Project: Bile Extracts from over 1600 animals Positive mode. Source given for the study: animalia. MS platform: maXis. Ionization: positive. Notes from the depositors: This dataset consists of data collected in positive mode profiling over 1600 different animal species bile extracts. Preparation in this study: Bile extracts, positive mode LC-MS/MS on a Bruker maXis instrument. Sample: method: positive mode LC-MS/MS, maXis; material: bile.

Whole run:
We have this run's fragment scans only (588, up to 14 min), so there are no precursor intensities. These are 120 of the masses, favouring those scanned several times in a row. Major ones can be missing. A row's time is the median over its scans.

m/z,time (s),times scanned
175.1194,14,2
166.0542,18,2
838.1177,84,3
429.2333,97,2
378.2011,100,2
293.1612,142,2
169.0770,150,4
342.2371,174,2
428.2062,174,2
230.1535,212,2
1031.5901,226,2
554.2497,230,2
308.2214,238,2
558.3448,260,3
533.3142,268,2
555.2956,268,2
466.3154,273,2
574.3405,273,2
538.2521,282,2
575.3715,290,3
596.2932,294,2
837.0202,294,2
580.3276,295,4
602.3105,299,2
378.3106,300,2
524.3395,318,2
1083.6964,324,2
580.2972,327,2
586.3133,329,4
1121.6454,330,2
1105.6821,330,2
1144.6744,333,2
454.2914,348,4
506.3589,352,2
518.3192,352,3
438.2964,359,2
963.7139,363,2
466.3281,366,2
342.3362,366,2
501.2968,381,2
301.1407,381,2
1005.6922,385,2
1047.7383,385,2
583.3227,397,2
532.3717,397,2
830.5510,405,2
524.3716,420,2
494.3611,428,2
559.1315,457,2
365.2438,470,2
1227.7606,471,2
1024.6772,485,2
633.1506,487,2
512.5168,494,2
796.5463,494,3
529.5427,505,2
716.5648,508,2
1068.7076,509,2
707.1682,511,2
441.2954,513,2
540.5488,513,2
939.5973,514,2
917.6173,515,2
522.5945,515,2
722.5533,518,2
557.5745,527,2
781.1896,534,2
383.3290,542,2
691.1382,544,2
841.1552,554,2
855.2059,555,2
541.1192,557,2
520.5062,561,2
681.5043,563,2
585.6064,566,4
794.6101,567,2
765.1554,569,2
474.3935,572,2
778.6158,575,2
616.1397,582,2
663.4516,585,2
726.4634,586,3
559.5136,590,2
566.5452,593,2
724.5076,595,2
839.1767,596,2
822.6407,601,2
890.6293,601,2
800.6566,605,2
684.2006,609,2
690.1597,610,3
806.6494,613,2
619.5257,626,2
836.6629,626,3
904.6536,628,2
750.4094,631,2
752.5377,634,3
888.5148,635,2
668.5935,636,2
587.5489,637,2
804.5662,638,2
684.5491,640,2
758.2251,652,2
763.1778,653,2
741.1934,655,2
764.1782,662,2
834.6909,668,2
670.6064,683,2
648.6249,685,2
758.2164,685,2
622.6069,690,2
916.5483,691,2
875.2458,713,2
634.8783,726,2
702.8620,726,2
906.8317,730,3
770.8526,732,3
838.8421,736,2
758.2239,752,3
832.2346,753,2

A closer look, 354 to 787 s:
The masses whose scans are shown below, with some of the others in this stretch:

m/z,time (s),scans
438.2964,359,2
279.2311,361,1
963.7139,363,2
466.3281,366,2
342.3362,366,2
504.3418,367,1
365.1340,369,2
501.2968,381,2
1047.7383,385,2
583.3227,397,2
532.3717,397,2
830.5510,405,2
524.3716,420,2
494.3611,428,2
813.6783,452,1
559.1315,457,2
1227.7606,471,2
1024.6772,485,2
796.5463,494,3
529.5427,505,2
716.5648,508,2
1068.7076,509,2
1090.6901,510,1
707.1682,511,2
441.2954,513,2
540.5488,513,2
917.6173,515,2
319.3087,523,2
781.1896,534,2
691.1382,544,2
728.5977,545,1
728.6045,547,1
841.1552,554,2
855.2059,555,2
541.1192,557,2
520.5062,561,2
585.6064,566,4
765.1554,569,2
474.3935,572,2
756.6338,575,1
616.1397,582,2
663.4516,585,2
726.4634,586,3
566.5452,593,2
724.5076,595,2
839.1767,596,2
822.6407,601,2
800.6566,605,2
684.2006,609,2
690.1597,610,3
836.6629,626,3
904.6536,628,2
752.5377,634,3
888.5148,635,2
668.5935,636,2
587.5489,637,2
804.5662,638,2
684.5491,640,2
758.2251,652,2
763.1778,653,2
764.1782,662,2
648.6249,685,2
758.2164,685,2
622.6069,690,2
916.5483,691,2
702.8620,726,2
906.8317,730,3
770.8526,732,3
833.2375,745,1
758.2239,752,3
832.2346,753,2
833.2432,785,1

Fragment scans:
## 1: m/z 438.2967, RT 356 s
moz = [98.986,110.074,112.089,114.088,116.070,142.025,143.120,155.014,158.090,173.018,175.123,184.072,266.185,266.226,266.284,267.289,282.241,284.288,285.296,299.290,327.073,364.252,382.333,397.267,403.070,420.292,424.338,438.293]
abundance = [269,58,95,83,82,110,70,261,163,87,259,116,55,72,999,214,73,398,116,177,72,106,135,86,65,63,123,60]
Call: A weak lead: LPE O-16:1, C21H44NO6P, [M+H]+.

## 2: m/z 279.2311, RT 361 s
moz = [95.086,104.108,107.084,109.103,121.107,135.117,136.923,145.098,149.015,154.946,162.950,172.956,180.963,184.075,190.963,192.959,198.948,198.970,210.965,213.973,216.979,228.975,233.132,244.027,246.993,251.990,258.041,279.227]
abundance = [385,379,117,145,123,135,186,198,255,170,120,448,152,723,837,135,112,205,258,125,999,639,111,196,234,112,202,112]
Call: Small ions: 104.108 C5H14NO+, 95.086 C7H11+. Possible markers: 104.108 (choline). Formula: undetermined. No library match.

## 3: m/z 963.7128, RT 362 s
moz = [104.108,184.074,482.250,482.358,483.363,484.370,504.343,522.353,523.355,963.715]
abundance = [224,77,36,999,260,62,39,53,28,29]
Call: Best ion formula, uncertain: C48H105N2O12P2+. Confidence 0.89.
Annotated peaks: 104.108 C5H14NO+; 963.715 C48H105N2O12P2+ precursor

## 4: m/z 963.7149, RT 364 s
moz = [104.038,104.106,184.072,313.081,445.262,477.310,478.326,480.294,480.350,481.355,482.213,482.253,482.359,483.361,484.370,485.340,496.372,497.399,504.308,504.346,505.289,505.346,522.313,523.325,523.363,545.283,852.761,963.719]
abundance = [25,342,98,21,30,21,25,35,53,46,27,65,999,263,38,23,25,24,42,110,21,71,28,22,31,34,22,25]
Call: Best ion formula, uncertain: C48H105N2O12P2+. Confidence 0.85.
Annotated peaks: 104.106 C5H14NO+; 184.072 C5H15NO4P+; 963.719 C48H105N2O12P2+ precursor

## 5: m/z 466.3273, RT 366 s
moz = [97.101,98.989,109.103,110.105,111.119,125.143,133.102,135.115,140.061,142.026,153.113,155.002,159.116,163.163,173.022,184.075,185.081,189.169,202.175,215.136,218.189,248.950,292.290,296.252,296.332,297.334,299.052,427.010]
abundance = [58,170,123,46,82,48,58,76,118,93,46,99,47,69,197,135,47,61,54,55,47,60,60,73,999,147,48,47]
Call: A weak lead: LPE O-18:1, C23H48NO6P, [M+H]+. This scan alone may not settle the call. Confidence 0.57.
Annotated peaks: 97.101 C7H13+; 109.103 C8H13+; 133.102 C10H13+; 135.115 C10H15+; 142.026 C2H9NO4P+; 159.116 C12H15+; 218.189 C15H24N+; 296.332 C20H42N+

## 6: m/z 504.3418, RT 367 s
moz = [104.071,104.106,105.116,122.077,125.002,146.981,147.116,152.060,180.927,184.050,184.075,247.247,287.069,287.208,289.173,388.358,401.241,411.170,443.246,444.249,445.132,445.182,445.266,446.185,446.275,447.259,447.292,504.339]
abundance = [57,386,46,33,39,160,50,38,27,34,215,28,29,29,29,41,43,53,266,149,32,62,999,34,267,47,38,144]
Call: A weak lead: LPC O-16:0, C24H52NO6P, [M+Na]+. Confidence 0.60.
Annotated peaks: 104.071 C4H10NO2+; 104.106 C5H14NO+; 146.981 C2H5NaO4P+; 401.241 C19H39NaO5P+; 445.266 C21H43NaO6P+ (loss of C3H9N); 504.339 C24H52NNaO6P+ precursor

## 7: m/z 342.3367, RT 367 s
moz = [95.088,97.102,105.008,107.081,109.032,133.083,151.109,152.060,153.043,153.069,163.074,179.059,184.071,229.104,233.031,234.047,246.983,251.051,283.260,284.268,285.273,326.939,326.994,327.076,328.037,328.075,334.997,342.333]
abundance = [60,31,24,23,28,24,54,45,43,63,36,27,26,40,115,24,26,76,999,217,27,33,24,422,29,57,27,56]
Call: Best ion formula, uncertain: C21H44NO2+. This scan alone may not settle the call.

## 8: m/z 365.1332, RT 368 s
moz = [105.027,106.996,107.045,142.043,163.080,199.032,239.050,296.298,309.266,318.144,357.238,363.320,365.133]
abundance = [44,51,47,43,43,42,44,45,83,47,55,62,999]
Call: Best ion formula, uncertain: C20H22NaO5+. This scan alone may not settle the call.

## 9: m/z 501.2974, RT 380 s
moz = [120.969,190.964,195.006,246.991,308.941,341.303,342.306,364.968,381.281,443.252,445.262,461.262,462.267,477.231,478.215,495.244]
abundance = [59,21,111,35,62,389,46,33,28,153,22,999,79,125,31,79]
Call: Best ion formula, uncertain: C24H47NaO7P+. Another ion of the same compound would help confirm this. Confidence 0.86.
Annotated peaks: 120.969 C2H2O4P+; 341.303 C21H41O3+

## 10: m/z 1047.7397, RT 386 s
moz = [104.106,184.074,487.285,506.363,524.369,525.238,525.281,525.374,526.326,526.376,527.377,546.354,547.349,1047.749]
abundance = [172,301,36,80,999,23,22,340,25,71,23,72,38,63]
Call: Composition C52H109N2O14P2+; not identified further. Much of the strong signal is not assigned to this ion.

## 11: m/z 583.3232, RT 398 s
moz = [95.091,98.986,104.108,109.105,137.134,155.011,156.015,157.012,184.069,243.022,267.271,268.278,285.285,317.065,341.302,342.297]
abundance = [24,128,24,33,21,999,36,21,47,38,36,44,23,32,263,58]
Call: Probably LPI 18:0, C27H53O12P, as [M+H-H2O]+. Confidence 0.75.
Annotated peaks: 98.986 H4O4P+; 341.302 C21H41O3+

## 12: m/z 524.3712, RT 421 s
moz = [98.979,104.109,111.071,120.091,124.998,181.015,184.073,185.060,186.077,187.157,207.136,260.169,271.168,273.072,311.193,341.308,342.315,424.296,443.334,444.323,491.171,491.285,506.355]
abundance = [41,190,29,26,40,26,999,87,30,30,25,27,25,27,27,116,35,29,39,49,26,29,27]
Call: Composition C26H55NO7P+; not identified further. Confidence 1.00.
Annotated peaks: 104.109 C5H14NO+; 184.073 C5H15NO4P+; 185.060 C12H9O2+; 444.323 C24H47NO4P+

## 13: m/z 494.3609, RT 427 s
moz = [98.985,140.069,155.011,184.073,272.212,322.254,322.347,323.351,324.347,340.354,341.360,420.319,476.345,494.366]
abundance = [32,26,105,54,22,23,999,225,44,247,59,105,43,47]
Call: C25H52NO6P, seen as [M+H]+: LPE O-20:1.
Annotated peaks: 322.347 C22H44N+; 494.366 C25H53NO6P+ precursor

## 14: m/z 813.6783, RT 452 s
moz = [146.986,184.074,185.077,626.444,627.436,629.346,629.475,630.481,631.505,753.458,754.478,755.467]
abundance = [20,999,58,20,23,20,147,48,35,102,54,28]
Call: Probably SM 42:2;O2, C47H93N2O6P, as [M+H]+. Confidence 0.86.

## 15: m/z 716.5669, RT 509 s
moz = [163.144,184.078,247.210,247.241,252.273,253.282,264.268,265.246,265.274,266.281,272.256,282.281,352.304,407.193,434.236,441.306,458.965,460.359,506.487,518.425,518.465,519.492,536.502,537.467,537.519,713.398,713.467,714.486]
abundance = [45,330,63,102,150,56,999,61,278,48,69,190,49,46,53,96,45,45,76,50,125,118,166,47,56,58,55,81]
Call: Likely formula C40H77NO9 ([M+H]+, ion C40H78NO9+). Confidence 0.92. Class: Sphingolipids.
Annotated peaks: 247.241 C18H31+; 264.268 C18H34N+; 272.256 C16H34NO2+; 282.281 C18H36NO+; 352.304 C25H38N+; 434.236 C20H36NO9+; 441.306 C21H45O9+; 519.492 C38H63+; 536.502 C34H66NO3+; 537.467 C37H61O2+

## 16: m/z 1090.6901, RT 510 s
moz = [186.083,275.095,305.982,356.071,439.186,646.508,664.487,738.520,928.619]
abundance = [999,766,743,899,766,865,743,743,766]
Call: Best ion formula, uncertain: C54H101NNaO19+. Another ion of the same compound would help confirm this. Confidence 0.89.

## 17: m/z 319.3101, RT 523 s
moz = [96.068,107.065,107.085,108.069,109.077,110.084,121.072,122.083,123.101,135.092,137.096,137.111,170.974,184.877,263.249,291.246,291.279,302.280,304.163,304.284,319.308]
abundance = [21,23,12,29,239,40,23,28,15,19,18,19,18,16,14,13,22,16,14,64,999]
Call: Composition C21H39N2+; not identified further. Confidence 0.99.
Annotated peaks: 107.085 C8H11+; 109.077 C6H9N2+; 135.092 C8H11N2+; 263.249 C17H31N2+ (loss of C4H8); 291.279 C19H35N2+ (loss of C2H4); 319.308 C21H39N2+ precursor

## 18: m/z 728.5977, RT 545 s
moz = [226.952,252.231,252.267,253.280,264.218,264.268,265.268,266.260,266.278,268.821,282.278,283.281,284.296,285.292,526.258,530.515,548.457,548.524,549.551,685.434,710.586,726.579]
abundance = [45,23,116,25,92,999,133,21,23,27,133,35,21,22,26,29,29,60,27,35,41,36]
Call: The fragments point to hexosylceramide: HexCer 18:1;O2/18:0, C42H81NO8, [M+H]+.
Annotated peaks: 252.267 C17H34N+; 264.218 C13H30NO4+; 264.268 C18H34N+; 282.278 C18H36NO+; 548.524 C39H66N+

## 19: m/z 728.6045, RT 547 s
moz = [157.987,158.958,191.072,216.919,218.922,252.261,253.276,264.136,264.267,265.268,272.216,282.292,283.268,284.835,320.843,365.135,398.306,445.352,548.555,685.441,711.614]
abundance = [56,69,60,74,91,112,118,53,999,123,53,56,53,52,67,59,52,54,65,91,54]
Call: Lipid: HexCer 18:1;O2/18:0 (C42H81NO8, [M+H]+).
Annotated peaks: 191.072 C11H11O3+; 264.267 C18H34N+; 398.306 C26H40NO2+; 445.352 C25H49O6+

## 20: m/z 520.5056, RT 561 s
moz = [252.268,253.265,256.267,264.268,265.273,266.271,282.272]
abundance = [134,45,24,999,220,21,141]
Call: The fragments point to ceramide: Cer 18:1;O2/16:0, C34H67NO3, [M+H-H2O]+.
Annotated peaks: 252.268 C17H34N+; 264.268 C18H34N+

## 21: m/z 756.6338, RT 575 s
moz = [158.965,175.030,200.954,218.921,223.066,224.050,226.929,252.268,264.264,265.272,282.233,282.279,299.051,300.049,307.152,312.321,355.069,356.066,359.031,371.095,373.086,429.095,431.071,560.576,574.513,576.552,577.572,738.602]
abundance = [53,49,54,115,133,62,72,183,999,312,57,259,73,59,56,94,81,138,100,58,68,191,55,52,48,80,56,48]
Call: Best ion formula, uncertain: C44H86NO8+. Much of the strong signal is not assigned to this ion.

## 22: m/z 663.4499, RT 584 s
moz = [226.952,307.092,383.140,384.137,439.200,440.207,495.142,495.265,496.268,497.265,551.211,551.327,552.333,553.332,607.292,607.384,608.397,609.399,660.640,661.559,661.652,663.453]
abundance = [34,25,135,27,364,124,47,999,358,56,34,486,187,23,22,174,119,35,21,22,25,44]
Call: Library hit: Tris(2,4-di-tert-butylphenyl)phosphate; C42H63O4P; [M+H]+; CC(C)(C)c1ccc(OP(=O)(Oc2ccc(C(C)(C)C)cc2C(C)(C)C)Oc2ccc(C(C)(C)C)cc2C(C)(C)C)c(C(C)(C)C)c1.
Annotated peaks: 383.140 C22H24O4P+; 439.200 C26H32O4P+; 495.265 C30H40O4P+; 551.327 C34H48O4P+; 663.453 C42H64O4P+ precursor

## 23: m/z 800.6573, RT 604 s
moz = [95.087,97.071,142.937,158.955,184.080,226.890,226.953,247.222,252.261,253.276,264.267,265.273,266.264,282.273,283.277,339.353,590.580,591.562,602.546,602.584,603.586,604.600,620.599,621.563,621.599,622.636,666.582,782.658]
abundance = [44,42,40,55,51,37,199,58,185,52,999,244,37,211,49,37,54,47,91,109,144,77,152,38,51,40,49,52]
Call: Likely formula C46H89NO9 ([M+H]+, ion C46H90NO9+). Confidence 0.92.
Annotated peaks: 95.087 C7H11+; 184.080 C5H14NO6+; 264.267 C18H34N+; 602.584 C40H76NO2+; 603.586 C44H75+; 604.600 C40H78NO2+; 620.599 C40H78NO3+; 621.599 C44H77O+; 666.582 C44H76NO3+; 782.658 C46H88NO8+ (loss of H2O)

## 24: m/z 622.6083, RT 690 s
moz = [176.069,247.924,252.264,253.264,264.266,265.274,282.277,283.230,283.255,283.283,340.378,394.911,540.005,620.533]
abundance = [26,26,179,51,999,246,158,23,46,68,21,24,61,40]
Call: Lipid: Cer 18:1;O2/22:0 (C40H79NO3, [M+H]+).
Annotated peaks: 264.266 C18H34N+; 282.277 C18H36NO+

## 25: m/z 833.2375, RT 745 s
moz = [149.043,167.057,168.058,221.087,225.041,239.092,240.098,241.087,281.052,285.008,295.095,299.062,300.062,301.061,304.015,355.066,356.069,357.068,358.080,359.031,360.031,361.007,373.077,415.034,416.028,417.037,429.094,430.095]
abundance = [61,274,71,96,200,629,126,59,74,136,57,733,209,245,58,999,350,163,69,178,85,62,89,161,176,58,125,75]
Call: Likely siloxane background ion. Confidence 0.95.

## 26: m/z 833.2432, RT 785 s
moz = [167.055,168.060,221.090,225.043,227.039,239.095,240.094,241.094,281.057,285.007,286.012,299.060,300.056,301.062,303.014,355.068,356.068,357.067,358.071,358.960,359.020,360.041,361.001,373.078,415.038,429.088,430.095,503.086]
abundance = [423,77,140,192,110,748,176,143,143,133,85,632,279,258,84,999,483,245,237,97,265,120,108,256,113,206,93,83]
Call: Likely siloxane background ion. Confidence 0.95.

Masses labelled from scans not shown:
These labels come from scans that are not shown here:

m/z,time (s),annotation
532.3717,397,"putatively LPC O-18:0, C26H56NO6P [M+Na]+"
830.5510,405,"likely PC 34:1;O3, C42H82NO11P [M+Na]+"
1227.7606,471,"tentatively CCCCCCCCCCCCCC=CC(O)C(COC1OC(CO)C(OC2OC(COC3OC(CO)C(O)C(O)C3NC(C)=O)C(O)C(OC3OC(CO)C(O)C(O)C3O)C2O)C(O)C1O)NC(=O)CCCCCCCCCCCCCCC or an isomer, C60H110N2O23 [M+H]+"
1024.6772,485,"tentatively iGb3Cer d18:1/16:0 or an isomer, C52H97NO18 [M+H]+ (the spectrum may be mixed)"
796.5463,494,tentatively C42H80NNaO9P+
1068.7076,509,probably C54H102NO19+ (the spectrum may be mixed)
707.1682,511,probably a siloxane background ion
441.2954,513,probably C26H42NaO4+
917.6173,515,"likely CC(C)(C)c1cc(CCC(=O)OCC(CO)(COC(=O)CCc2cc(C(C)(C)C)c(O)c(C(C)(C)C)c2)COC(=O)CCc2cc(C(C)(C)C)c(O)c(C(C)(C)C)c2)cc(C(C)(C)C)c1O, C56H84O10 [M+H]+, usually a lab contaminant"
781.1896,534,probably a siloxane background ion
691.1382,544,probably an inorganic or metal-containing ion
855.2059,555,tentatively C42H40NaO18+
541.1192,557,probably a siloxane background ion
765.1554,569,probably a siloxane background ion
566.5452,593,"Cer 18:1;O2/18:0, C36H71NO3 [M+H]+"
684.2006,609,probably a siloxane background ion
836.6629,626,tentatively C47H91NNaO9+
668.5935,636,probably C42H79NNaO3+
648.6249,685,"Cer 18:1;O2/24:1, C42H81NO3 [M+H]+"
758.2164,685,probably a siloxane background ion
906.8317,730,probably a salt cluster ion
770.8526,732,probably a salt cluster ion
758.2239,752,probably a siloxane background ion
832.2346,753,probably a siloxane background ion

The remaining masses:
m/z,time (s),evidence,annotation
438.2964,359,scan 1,"tentatively LPE O-16:1, C21H44NO6P [M+H]+"
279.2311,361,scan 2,unassigned
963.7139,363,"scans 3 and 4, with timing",probably [2M+H]+ of the molecule that gives 504.3418 (tentatively LPC O-16:0)
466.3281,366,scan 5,"tentatively LPE O-18:1, C23H48NO6P [M+H]+"
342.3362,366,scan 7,tentatively C21H44NO2+
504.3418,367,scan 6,"tentatively LPC O-16:0, C24H52NO6P [M+Na]+"
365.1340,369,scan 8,tentatively C20H22NaO5+
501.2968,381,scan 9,tentatively C24H47NaO7P+
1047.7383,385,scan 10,probably C52H109N2O14P2+ (the spectrum may be mixed)
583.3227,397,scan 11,"likely LPI 18:0, C27H53O12P [M+H-H2O]+"
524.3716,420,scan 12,C26H55NO7P+
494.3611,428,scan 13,"putatively LPE O-20:1, C25H52NO6P [M+H]+"
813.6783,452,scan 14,"likely SM 42:2;O2, C47H93N2O6P [M+H]+"
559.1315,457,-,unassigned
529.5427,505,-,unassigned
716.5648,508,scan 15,probably C40H77NO9 [M+H]+
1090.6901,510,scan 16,tentatively C54H101NNaO19+
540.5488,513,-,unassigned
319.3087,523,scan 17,C21H39N2+
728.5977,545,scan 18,"HexCer 18:1;O2/18:0, C42H81NO8 [M+H]+"
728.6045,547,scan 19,"HexCer 18:1;O2/18:0, C42H81NO8 [M+H]+"
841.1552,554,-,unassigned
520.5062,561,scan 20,"Cer 18:1;O2/16:0, C34H67NO3 [M+H-H2O]+"
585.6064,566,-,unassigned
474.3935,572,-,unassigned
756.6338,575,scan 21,tentatively C44H86NO8+ (the spectrum may be mixed)
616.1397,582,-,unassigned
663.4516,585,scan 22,"putatively Tris(2,4-di-tert-butylphenyl)phosphate, C42H63O4P [M+H]+, usually a lab contaminant"
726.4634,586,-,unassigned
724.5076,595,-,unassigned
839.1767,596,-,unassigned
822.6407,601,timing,probably [M+Na]+ of the molecule that gives 800.6566 (C46H89NO9)
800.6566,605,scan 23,probably C46H89NO9 [M+H]+
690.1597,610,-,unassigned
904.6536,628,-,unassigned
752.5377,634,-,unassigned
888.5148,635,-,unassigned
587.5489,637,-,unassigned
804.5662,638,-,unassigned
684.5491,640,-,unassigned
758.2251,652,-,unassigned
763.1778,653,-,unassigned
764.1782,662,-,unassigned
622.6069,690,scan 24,"Cer 18:1;O2/22:0, C40H79NO3 [M+H]+"
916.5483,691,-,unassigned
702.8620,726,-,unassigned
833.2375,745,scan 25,probably a siloxane background ion
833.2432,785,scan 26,probably a siloxane background ion

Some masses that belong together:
- At 367 s, 2 masses probably come from one molecule, tentatively LPC O-16:0 (C24H52NO6P): 504.3418 [M+Na]+ and 963.7139 [2M+H]+.
- At 605 s, 2 masses probably come from one molecule, C46H89NO9: 800.6566 [M+H]+ and 822.6407 [M+Na]+.